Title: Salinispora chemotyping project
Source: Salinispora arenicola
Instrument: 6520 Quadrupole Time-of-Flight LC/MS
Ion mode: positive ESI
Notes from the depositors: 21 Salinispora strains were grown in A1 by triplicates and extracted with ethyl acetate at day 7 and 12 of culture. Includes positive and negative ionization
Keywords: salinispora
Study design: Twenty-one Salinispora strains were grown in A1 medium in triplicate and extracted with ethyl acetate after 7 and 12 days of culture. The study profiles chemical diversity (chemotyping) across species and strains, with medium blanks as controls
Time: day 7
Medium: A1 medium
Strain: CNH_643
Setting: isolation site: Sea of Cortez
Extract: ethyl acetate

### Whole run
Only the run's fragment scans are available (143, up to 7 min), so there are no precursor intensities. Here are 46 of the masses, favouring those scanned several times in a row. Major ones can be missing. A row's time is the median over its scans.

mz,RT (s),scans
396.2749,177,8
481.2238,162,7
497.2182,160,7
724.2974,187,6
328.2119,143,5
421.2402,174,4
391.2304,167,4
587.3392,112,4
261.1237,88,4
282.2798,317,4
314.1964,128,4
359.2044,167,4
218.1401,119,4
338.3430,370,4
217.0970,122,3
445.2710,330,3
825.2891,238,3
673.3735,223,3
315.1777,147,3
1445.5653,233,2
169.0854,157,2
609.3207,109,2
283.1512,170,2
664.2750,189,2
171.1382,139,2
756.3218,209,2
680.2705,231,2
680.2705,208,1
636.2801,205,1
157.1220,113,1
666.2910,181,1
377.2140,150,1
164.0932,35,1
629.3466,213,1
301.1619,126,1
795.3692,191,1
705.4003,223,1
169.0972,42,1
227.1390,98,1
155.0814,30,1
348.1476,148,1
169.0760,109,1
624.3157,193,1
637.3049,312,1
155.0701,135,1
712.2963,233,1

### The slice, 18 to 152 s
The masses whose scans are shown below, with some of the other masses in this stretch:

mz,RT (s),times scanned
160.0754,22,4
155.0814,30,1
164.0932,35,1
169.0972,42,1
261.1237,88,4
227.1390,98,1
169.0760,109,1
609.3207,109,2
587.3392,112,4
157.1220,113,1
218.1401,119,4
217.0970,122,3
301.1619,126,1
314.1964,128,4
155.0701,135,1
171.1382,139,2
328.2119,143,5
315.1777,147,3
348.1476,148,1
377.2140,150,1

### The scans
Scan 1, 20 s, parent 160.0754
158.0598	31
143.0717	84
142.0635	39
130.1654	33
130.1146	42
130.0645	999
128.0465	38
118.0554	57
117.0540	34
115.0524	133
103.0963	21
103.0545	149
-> [M+H]+ of C10H9NO; best candidate, uncertain: quinolin-4-ylmethanol, OCc1ccnc2ccccc12. A better scan would help confirm this.
Peak assignments: 130.0645: C9H8N+ (loss of CH2O); 103.0545: C8H7+ (loss of C2H3NO)
Possible structures for C10H9NO [M+H]+ (probability): quinolin-4-ylmethanol, OCc1ccnc2ccccc12 (51%); none of these (49%)

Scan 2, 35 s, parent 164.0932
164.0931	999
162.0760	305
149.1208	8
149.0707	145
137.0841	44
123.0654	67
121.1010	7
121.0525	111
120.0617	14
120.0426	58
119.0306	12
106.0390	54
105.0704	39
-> The ion is C7H10N5+. A better scan would help confirm this.

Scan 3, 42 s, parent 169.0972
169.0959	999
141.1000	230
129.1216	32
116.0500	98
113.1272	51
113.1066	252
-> Likely formula C8H12N2O2 ([M+H]+, ion C8H13N2O2+).
Peak assignments: 169.0959: C8H13N2O2+ (precursor); 116.0500: C8H6N+ (loss of 2 H2O + NH3); 113.1066: C6H13N2+ (loss of C2O2)

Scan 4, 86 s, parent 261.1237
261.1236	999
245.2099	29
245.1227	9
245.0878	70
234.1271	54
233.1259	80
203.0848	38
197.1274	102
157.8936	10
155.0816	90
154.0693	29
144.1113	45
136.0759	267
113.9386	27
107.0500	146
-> Tentatively cyclo(tyrosyl-prolyl), O=C1NC(Cc2ccc(O)cc2)C(=O)N2CCCC12 or a related isomer (C14H16N2O3, [M+H]+). Likely class: Carboxylic acids and derivatives.
Peak assignments: 261.1236: C14H17N2O3+ (precursor); 155.0816: C7H11N2O2+; 136.0759: C8H10NO+; 107.0500: C7H7O+
Possible structures for C14H16N2O3 [M+H]+ (probability): cyclo(tyrosyl-prolyl), O=C1NC(Cc2ccc(O)cc2)C(=O)N2CCCC12 (42%); none of these (58%)

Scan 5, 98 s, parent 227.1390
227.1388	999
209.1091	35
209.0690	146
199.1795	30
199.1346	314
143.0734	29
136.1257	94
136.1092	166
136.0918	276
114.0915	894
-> The ion is C11H19N2O3+. A better scan would help confirm this.

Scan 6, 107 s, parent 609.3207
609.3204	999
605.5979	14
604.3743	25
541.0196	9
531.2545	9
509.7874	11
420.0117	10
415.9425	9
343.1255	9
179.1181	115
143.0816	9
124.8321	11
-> [M+Na]+ of C26H46N6O9, probably desmethylenylnocardamine, O=C1CCC(=O)N(O)CCCCCNC(=O)CCC(=O)N(O)CCCCNC(=O)CCC(=O)N(O)CCCCCN1. A better scan would help confirm this.
Peak assignments: 609.3204: C26H46N6NaO9+ (precursor); 179.1181: C10H15N2O+
Possible structures for C26H46N6O9 [M+Na]+ (probability): desmethylenylnocardamine, O=C1CCC(=O)N(O)CCCCCNC(=O)CCC(=O)N(O)CCCCNC(=O)CCC(=O)N(O)CCCCCN1 (78%); none of these (22%)

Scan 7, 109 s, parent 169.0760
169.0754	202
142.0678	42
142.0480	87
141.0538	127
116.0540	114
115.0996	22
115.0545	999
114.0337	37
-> Tentative composition C11H9N2+. This spectrum alone may not be enough to confirm it.
Peak assignments: 169.0754: C11H9N2+ (precursor); 115.0545: C9H7+ (loss of C2H2N2)
Possible structures for C11H8N2 [M+H]+ (probability): Norharman, c1ccc2c(c1)[nH]c1cnccc12 (19%); none of these (81%)

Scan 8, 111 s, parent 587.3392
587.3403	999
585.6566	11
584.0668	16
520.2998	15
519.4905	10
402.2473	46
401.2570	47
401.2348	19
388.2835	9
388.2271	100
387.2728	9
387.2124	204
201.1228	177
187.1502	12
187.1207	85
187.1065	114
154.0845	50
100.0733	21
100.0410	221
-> Elutes with scan 6, and together they fit one molecule, C26H46N6O9, as [M+Na]+ there and [M+H]+ here. The ion is then C26H47N6O9+.
Peak assignments: 587.3403: C26H47N6O9+ (precursor); 402.2473: C20H36NO7+; 401.2570: C15H37N4O8+; 401.2348: C13H33N6O8+; 388.2271: C14H34N3O9+; 387.2124: C18H31N2O7+; 201.1228: C9H17N2O3+; 187.1065: C8H15N2O3+; 154.0845: C6H10N4O+•

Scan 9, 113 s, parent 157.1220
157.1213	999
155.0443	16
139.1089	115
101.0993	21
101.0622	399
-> Tentative composition C9H17O2+. A better scan would help confirm this.

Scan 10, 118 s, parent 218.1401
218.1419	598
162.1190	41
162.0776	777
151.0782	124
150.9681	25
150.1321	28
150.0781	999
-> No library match. No formula scored well. Mass differences fit C4H8 to 162.0776.

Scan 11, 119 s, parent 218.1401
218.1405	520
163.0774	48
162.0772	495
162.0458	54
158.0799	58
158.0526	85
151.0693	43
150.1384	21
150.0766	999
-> Likely formula C11H15N5 ([M+H]+, ion C11H16N5+).
Peak assignments: 218.1405: C11H16N5+ (precursor); 162.0772: C7H8N5+ (loss of C4H8); 150.0766: C6H8N5+ (loss of C5H8)
Possible structures for C11H15N5 [M+H]+ (probability): 9-methyl-N-(3-methylbut-2-enyl)purin-6-amine, CC(C)=CCNc1ncnc2c1ncn2C (50%); CC(C)=CCNc1ncnc2c1cnn2C (7%); 7-methyl-N-(3-methylbut-2-enyl)purin-6-amine, CC(C)=CCNc1ncnc2ncn(C)c12 (7%); none of these (36%)

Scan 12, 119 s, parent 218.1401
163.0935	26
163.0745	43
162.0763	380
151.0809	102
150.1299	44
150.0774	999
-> Likely formula C11H15N5 ([M+H]+, ion C11H16N5+).
Peak assignments: 162.0763: C7H8N5+ (loss of C4H8); 150.0774: C6H8N5+ (loss of C5H8)
Possible structures for C11H15N5 [M+H]+ (probability): 9-methyl-N-(3-methylbut-2-enyl)purin-6-amine, CC(C)=CCNc1ncnc2c1ncn2C (26%); N-methyl-N-(3-methylbut-2-enyl)-7H-purin-6-amine, CC(C)=CCN(C)c1ncnc2nc[nH]c12 (11%); CC(C)=CCNc1ncnc2c1cnn2C (8%); 7-methyl-N-(3-methylbut-2-enyl)purin-6-amine, CC(C)=CCNc1ncnc2ncn(C)c12 (7%); none of these (48%)

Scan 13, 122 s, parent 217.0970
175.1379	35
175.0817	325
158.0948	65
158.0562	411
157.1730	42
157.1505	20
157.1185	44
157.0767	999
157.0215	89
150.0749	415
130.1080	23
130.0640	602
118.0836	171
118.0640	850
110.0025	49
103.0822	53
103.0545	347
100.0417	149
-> [M+H]+ of C12H12N2O2; best candidate, uncertain: N-Acetyl-beta-oxotryptamine, CC(=O)NCC(=O)c1c[nH]c2ccccc12. A better scan would help confirm this.
Peak assignments: 157.0767: C10H9N2+ (loss of C2H4O2); 130.0640: C9H8N+ (loss of C3H5NO2); 118.0640: C8H8N+ (loss of C4H5NO2); 103.0545: C8H7+
Possible structures for C12H12N2O2 [M+H]+ (probability): N-Acetyl-beta-oxotryptamine, CC(=O)NCC(=O)c1c[nH]c2ccccc12 (66%); N-[(1S)-1-(1H-indol-3-yl)-2-oxoethyl]acetamide, CC(=O)NC(C=O)c1c[nH]c2ccccc12 (4%); none of these (30%)

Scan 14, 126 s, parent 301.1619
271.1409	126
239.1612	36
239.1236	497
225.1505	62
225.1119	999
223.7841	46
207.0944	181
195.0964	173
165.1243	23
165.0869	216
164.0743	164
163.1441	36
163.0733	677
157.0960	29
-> Likely formula C11H20N6O4 ([M+H]+, ion C11H21N6O4+).
Peak assignments: 239.1236: C9H15N6O2+ (loss of C2H6O2); 225.1119: C10H15N3O3+•; 163.0733: C6H7N6+
Possible structures (probability): COCNc1nc(N(CO)COC)nc(N(CO)COC)n1 as [M+H-H2O]+ (18%); COCNc1nc(NC(C)=O)nc(N(COC)COC)n1 as [M+H]+ (7%); COCN(CO)c1nc(NCO)nc(N(COC)COC)n1 as [M+H-H2O]+ (6%); COCNc1nc(N(C)COC)nc(N(C=O)COC)n1 as [M+H]+ (4%); none of these (65%)

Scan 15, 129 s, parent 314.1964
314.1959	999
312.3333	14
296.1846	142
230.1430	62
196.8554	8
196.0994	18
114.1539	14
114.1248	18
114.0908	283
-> The ion is C16H28NO5+. A better scan would help confirm this.
Peak assignments: 314.1959: C16H28NO5+ (precursor); 296.1846: C16H26NO4+ (loss of H2O); 114.0908: C6H12NO+

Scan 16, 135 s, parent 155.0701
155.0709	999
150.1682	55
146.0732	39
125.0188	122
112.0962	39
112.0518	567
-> Likely formula C8H10O3 ([M+H]+, ion C8H11O3+).

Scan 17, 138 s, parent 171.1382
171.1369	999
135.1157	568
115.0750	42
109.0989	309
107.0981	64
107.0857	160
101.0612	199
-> Tentatively gamma-Decalactone, CCCCCCC1CCC(=O)O1 or a related isomer (C10H18O2, [M+H]+). Likely class: Lactones.
Peak assignments: 171.1369: C10H19O2+ (precursor); 135.1157: C10H15+ (loss of 2 H2O); 115.0750: C6H11O2+ (loss of C4H8); 107.0857: C8H11+

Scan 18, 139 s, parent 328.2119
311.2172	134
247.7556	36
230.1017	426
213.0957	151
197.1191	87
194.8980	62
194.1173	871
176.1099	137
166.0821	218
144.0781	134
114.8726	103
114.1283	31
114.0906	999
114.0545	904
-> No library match. Formula candidates: C17H30NO5+ 0.56. If C17H30NO5+: fragment formulas: 230.1017 C10H16NO5+, 194.1173 C11H16NO2+, 114.0906 C6H12NO+, 114.0545 C5H8NO2+.

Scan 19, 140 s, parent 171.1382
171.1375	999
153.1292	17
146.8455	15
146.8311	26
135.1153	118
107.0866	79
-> The ion is C10H19O2+. A better scan would help confirm this.

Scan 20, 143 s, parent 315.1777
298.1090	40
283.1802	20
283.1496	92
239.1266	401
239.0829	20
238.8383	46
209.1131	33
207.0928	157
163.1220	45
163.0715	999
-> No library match. No formula scored well.

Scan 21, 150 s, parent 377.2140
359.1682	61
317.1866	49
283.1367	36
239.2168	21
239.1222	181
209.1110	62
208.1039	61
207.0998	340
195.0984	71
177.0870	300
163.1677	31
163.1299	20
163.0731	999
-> [M+H]+ of C14H28N6O6, probably COCN(CO)c1nc(N(COC)COC)nc(N(COC)COC)n1. Likely class: Organonitrogen compounds.
Peak assignments: 239.1222: C8H19N2O6+; 163.0731: C6H7N6+
Possible structures for C14H28N6O6 [M+H]+ (probability): COCN(CO)c1nc(N(COC)COC)nc(N(COC)COC)n1 (83%); COCN(COC)c1nc(N(COC)COC)nc(N(COC)OC)n1 (3%); none of these (14%)

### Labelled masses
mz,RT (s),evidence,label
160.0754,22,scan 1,"tentatively quinolin-4-ylmethanol, C10H9NO [M+H]+"
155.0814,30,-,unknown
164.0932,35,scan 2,probably C7H10N5+
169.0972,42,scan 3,probably C8H12N2O2 [M+H]+
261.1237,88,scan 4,"tentatively cyclo(tyrosyl-prolyl) or an isomer, C14H16N2O3 [M+H]+"
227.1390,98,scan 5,probably C11H19N2O3+
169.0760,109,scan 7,tentatively C11H9N2+
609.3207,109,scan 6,"likely desmethylenylnocardamine, C26H46N6O9 [M+Na]+"
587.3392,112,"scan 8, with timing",probably [M+H]+ of the molecule that gives 609.3207 (likely desmethylenylnocardamine)
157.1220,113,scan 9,tentatively C9H17O2+
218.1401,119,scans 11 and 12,probably C11H15N5 [M+H]+
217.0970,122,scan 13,"tentatively N-Acetyl-beta-oxotryptamine, C12H12N2O2 [M+H]+"
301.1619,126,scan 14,probably C11H20N6O4 [M+H]+
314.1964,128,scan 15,probably C16H28NO5+
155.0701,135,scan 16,probably C8H10O3 [M+H]+
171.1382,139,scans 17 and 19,"tentatively gamma-Decalactone or an isomer, C10H18O2 [M+H]+"
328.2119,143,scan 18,unknown
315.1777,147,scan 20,unknown
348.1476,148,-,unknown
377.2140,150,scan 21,"likely COCN(CO)c1nc(N(COC)COC)nc(N(COC)COC)n1, C14H28N6O6 [M+H]+, usually a lab contaminant"

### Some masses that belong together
- At 109 s, 2 masses probably come from one molecule, likely desmethylenylnocardamine (C26H46N6O9): 609.3207 [M+Na]+ and 587.3392 [M+H]+.